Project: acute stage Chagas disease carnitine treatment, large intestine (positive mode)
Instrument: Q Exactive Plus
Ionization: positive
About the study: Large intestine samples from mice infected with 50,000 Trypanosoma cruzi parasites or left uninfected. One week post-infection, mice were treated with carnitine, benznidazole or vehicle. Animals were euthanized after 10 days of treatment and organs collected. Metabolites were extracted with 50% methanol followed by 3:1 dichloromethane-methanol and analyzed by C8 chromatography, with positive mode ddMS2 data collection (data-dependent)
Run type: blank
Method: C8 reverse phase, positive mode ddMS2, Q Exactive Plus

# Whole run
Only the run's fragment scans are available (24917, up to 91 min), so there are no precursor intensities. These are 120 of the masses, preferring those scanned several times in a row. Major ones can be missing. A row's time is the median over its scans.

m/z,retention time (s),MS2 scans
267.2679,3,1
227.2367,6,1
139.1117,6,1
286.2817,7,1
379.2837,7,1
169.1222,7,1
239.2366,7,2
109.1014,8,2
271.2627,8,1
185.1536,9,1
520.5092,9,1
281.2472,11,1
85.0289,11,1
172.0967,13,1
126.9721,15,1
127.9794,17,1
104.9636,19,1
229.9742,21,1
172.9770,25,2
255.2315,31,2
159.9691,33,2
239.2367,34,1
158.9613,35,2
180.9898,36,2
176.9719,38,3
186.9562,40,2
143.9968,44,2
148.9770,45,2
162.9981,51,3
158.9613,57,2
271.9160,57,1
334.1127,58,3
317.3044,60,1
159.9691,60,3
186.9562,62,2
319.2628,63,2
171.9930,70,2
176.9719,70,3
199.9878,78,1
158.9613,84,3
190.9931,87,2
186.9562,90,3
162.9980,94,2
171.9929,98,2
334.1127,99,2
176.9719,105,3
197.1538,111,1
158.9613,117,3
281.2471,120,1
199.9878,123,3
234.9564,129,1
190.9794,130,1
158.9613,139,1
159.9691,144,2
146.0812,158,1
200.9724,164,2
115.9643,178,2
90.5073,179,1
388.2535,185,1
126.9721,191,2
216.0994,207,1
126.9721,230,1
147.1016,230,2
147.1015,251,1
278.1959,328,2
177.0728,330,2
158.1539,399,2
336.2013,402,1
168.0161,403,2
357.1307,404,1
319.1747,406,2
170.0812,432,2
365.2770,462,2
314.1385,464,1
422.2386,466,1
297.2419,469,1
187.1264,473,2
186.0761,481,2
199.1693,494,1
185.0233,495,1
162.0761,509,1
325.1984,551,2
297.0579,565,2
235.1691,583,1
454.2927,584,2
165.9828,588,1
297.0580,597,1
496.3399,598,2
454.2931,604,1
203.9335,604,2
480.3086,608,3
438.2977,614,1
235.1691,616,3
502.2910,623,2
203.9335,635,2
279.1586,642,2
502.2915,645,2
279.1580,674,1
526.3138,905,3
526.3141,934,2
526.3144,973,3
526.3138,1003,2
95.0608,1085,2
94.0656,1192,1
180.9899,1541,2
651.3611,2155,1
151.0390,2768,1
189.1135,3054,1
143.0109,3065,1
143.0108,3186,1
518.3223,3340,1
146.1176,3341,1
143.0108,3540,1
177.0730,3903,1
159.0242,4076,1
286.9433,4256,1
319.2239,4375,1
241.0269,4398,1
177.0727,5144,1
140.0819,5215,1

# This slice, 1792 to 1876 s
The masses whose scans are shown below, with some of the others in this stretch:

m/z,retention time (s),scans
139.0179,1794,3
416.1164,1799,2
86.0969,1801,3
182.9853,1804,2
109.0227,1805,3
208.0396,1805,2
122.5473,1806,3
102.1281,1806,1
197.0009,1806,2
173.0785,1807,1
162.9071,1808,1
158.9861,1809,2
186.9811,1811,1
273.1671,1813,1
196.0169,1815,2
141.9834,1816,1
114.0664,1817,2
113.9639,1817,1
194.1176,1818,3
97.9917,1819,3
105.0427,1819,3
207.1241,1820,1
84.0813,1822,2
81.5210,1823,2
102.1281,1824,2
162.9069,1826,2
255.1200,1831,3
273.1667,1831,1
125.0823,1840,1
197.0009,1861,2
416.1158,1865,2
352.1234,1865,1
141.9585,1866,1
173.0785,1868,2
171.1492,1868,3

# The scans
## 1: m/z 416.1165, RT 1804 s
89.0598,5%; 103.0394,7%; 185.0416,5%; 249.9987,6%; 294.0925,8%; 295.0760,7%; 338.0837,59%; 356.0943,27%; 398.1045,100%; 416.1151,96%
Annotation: C15H23NNaO11+; most likely C15H23NO11 as [M+Na]+. No structure assigned.

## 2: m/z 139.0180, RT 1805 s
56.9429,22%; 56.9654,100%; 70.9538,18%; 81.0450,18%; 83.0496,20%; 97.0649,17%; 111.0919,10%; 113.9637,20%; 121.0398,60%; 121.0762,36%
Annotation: No annotation.

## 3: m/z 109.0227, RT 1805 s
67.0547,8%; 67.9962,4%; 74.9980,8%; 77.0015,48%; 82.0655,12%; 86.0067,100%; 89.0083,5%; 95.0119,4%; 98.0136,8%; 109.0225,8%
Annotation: Unknown.

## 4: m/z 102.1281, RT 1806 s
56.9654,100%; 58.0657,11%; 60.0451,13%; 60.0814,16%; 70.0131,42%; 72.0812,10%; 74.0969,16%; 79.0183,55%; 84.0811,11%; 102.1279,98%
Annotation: Neutral losses: C2H4 to 74.0969, C3H6 to 60.0814. Low-mass fragments fit 74.0969 C4H12N+, 72.0812 C4H10N+.

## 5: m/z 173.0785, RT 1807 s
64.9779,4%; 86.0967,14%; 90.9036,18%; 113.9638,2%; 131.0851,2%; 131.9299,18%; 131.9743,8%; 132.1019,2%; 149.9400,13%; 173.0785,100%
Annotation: No annotation.

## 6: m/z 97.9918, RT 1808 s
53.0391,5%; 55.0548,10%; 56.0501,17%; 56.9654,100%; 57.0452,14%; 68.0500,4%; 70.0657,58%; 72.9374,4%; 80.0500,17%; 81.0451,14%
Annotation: No confident match or formula.

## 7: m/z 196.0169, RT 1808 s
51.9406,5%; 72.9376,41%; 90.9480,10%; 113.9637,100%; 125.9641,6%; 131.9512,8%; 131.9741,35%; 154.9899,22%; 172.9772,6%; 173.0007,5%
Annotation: Reads as inorganic or metal-containing ion.

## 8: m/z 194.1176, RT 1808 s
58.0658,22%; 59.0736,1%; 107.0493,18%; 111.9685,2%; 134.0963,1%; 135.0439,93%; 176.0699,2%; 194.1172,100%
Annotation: [M]+ of C11H16NO2; best candidate, uncertain: (4-carboxyphenyl)methyl-trimethylazanium, C[N+](C)(C)Cc1ccc(C(=O)O)cc1.
Annotated peaks: 58.0658 = C3H8N+; 107.0493 = C7H7O+; 135.0439 = C8H7O2+; 194.1172 = precursor
Chance of each structure for C11H16NO2 [M]+: (4-carboxyphenyl)methyl-trimethylazanium, C[N+](C)(C)Cc1ccc(C(=O)O)cc1 0.58; (3-carboxyphenyl)methyl-trimethylazanium, C[N+](C)(C)Cc1cccc(C(=O)O)c1 0.06; other 0.36

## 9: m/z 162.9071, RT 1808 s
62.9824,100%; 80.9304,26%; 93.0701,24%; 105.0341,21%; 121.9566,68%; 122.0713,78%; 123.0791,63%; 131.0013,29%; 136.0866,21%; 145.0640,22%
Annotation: Unassigned.

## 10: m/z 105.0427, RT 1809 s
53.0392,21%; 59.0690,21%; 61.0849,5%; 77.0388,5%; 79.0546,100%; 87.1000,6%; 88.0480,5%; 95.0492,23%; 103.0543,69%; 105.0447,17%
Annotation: Not annotated.

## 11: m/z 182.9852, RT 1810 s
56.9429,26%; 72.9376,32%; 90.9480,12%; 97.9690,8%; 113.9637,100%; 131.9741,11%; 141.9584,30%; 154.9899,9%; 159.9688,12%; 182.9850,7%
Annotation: Reads as inorganic or metal-containing ion.

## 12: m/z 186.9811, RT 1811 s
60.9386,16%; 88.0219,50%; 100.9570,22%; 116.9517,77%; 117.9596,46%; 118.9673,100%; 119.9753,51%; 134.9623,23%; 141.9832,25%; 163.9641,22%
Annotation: Reads as inorganic or metal-containing ion.

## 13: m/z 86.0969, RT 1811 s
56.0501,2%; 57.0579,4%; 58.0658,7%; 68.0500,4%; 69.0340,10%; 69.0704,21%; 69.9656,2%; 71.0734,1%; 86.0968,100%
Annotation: Neutral losses: NH3 to 69.0704, C2H4 to 58.0658. Low-mass fragments fit 69.0704 C5H9+.

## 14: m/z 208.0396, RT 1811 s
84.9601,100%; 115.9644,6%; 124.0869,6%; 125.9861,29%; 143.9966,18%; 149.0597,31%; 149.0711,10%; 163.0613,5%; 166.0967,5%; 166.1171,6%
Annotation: Reads as inorganic or metal-containing ion.

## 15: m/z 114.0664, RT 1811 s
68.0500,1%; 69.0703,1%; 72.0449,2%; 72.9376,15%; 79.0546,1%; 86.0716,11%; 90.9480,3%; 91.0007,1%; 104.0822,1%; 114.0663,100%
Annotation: Best ion formula, uncertain: C4H8N3O+.

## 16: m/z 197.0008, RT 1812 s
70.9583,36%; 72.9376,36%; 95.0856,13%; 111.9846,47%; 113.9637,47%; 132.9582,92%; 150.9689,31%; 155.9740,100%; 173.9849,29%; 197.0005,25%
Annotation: Reads as inorganic or metal-containing ion.

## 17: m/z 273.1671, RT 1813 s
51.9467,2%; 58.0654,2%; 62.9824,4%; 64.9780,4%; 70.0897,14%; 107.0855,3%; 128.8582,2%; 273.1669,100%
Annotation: Low-mass fragments fit 107.0855 C8H11+, 58.0654 C3H8N+.

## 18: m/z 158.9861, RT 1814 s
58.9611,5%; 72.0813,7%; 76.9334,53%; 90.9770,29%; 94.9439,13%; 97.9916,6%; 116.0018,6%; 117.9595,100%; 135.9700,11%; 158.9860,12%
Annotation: Reads as inorganic or metal-containing ion. This scan alone may not settle the call.

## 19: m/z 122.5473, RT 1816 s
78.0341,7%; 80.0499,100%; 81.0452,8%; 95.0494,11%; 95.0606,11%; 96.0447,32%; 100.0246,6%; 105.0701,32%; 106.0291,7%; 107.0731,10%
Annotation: Not annotated.

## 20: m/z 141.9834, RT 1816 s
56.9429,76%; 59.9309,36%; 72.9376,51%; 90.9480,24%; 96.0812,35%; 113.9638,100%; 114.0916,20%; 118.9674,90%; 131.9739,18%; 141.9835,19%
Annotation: Unassigned.

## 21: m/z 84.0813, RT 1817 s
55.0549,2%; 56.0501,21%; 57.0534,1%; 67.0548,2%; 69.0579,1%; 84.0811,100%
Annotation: Neutral losses: C2H4 to 56.0501. Low-mass fragments fit 67.0548 C5H7+.

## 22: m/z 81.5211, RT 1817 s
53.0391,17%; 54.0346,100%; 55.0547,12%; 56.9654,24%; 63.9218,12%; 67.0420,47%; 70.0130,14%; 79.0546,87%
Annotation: Unknown.

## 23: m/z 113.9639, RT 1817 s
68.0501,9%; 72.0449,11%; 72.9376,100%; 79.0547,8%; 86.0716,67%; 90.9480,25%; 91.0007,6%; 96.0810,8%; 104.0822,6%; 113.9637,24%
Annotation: Probably not a sample metabolite as such: iron adduct ion, FeC2H4NO+.

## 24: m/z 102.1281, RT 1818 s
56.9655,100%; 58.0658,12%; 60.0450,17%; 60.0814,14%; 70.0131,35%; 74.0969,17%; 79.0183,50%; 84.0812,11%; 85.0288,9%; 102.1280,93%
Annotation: Neutral losses: C2H4 to 74.0969, C3H6 to 60.0814. Low-mass fragments fit 74.0969 C4H12N+.

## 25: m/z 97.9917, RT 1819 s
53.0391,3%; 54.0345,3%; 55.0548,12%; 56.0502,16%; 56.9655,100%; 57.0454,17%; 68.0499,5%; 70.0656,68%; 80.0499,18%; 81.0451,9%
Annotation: No confident match or formula.

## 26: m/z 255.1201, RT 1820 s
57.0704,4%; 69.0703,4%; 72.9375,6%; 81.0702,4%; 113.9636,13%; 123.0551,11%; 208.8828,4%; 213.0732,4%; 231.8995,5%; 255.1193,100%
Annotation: Neutral losses: C3H6 to 213.0732. Low-mass fragments fit 123.0551 C6H7N2O+, 81.0702 C6H9+, 69.0703 C5H9+, 57.0704 C4H9+.

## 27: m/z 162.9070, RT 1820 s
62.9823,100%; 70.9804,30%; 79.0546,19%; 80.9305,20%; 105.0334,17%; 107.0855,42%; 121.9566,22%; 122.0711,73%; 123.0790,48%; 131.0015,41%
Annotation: Unknown.

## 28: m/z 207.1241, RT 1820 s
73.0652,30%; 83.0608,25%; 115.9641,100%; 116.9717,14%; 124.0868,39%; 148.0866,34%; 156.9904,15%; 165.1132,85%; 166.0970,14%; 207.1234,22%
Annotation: Composition C10H15N4O+; not identified further.
Annotated peaks: 73.0652 = C4H9O+; 83.0608 = C4H7N2+; 124.0868 = C6H10N3+; 148.0866 = C8H10N3+; 165.1132 = C8H13N4+; 166.0970 = C8H12N3O+; 207.1234 = precursor

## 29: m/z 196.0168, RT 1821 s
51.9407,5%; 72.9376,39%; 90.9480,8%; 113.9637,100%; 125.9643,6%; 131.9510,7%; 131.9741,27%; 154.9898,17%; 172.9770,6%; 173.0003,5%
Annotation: Reads as inorganic or metal-containing ion.

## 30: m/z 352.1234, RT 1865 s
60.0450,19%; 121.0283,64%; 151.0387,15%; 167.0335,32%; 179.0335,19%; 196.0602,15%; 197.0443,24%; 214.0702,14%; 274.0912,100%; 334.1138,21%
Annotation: C13H22NO10+; most likely C13H21NO10 as [M+H]+. No structure assigned. Class: Organooxygen compounds.
Annotated peaks: 60.0450 = C2H6NO+; 121.0283 = C7H5O2+; 151.0387 = C8H7O3+; 167.0335 = C8H7O4+; 179.0335 = C9H7O4+; 214.0702 = C9H12NO5+; 334.1138 = C13H20NO9+
Chance of each structure for C13H21NO10 [M+H]+: N-Acetyl-9-O-acetylneuraminic acid, CC(=O)NC1C(O)CC(O)(C(=O)O)OC1C(O)C(O)COC(C)=O 0.28; CC(=O)NC1C(OC(C)=O)CC(O)(C(=O)O)OC1C(O)C(O)CO 0.12; 7-O-Acetyl-N-acetylneuraminic acid, CC(=O)NC1C(O)CC(O)(C(=O)O)OC1C(OC(C)=O)C(O)CO 0.07; CC(=O)NC1C(O)CC(OC(C)=O)(C(=O)O)OC1C(O)C(O)CO 0.04; CC(=O)N(C(C)=O)C1C(O)CC(O)(C(=O)O)OC1C(O)C(O)CO 0.03; other 0.46

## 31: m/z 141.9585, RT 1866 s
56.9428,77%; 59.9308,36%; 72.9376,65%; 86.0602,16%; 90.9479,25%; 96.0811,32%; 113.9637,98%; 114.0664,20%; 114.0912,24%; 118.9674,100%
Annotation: Reads as inorganic or metal-containing ion.

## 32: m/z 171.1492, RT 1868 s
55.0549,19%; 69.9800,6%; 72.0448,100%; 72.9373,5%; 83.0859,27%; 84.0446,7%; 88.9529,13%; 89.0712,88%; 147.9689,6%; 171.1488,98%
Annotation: [M+H]+ of C9H18N2O; best candidate, uncertain: 3-Cyclohexyl-1,1-dimethylurea, CN(C)C(=O)NC1CCCCC1.
Annotated peaks: 55.0549 = C4H7+; 72.0448 = C3H6NO+; 83.0859 = C6H11+; 84.0446 = C4H6NO+; 89.0712 = C3H9N2O+; 171.1488 = precursor
Chance of each structure for C9H18N2O [M+H]+: 3-Cyclohexyl-1,1-dimethylurea, CN(C)C(=O)NC1CCCCC1 0.55; other 0.45

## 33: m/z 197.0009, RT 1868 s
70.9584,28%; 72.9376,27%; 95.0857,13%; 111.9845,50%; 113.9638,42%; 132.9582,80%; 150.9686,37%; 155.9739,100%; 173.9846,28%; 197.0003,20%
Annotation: Reads as inorganic or metal-containing ion.

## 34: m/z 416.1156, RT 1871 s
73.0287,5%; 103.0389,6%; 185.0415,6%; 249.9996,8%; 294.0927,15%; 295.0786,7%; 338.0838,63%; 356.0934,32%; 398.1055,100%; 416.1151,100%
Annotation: C15H23NNaO11+; most likely C15H23NO11 as [M+Na]+. No structure assigned.
Annotated peaks: 73.0287 = C3H5O2+; 103.0389 = C4H7O3+; 185.0415 = C6H10NaO5+; 295.0786 = C12H16NaO7+; 338.0838 = C13H17NNaO8+; 398.1055 = C15H21NNaO10+; 416.1151 = precursor
Chance of each structure for C15H23NO11 [M+Na]+: CC(=O)NC1C(O)CC(O)(C(=O)O)OC1C(OC(C)=O)C(O)COC(C)=O 0.13; CC(=O)NC1C(O)CC(O)(C(=O)O)OC1C(O)C(COC(C)=O)OC(C)=O 0.08; CC(=O)NC(C(O)CC(=O)C(=O)O)C(O)C(OC(C)=O)C(O)COC(C)=O 0.04; CC(=O)NC1C(OC(C)=O)CC(O)(C(=O)O)OC1C(O)C(O)COC(C)=O (in silico) 0.03; other 0.72

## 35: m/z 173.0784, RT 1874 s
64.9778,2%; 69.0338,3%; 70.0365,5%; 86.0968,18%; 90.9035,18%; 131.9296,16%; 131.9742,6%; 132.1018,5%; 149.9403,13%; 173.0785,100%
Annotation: No annotation.

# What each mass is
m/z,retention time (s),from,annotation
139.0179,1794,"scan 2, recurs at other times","unknown (perhaps background, or a peak's tail)"
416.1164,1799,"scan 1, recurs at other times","probably C15H23NO11 [M+Na]+ (perhaps background, or a peak's tail)"
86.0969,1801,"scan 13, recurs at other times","unknown (perhaps background, or a peak's tail)"
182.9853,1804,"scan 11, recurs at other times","probably an inorganic or metal-containing ion (perhaps background, or a peak's tail)"
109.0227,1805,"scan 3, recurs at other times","unknown (perhaps background, or a peak's tail)"
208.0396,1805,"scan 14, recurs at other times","probably an inorganic or metal-containing ion (perhaps background, or a peak's tail)"
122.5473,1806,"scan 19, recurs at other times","unknown (perhaps background, or a peak's tail)"
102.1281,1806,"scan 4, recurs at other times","unknown (perhaps background, or a peak's tail)"
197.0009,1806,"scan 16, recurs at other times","probably an inorganic or metal-containing ion (perhaps background, or a peak's tail)"
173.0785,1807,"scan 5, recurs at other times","unknown (perhaps background, or a peak's tail)"
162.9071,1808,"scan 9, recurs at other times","unknown (perhaps background, or a peak's tail)"
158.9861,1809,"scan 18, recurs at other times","probably an inorganic or metal-containing ion (perhaps background, or a peak's tail)"
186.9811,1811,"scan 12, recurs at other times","probably an inorganic or metal-containing ion (perhaps background, or a peak's tail)"
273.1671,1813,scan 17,unknown
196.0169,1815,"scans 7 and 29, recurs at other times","probably an inorganic or metal-containing ion (perhaps background, or a peak's tail)"
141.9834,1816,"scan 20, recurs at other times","unknown (perhaps background, or a peak's tail)"
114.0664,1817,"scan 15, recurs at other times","tentatively C4H8N3O+ (perhaps background, or a peak's tail)"
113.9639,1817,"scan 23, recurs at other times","probably an iron adduct ion (perhaps background, or a peak's tail)"
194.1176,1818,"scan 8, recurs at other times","tentatively (4-carboxyphenyl)methyl-trimethylazanium, C11H16NO2 [M]+, usually a lab contaminant (perhaps background, or a peak's tail)"
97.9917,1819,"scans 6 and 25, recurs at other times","unknown (perhaps background, or a peak's tail)"
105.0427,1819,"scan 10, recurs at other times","unknown (perhaps background, or a peak's tail)"
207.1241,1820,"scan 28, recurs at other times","C10H15N4O+ (perhaps background, or a peak's tail)"
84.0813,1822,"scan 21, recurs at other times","unknown (perhaps background, or a peak's tail)"
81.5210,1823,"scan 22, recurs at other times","unknown (perhaps background, or a peak's tail)"
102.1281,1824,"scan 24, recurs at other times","unknown (perhaps background, or a peak's tail)"
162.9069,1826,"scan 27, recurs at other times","unknown (perhaps background, or a peak's tail)"
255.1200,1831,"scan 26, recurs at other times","unknown (perhaps background, or a peak's tail)"
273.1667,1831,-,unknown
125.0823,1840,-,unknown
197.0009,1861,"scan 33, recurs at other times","probably an inorganic or metal-containing ion (perhaps background, or a peak's tail)"
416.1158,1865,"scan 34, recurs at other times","probably C15H23NO11 [M+Na]+ (perhaps background, or a peak's tail)"
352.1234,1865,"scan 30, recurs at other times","probably C13H21NO10 [M+H]+ (perhaps background, or a peak's tail)"
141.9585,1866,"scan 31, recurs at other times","probably an inorganic or metal-containing ion (perhaps background, or a peak's tail)"
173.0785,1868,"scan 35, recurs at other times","unknown (perhaps background, or a peak's tail)"
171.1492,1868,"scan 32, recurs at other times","tentatively 3-Cyclohexyl-1,1-dimethylurea, C9H18N2O [M+H]+ (perhaps background, or a peak's tail)"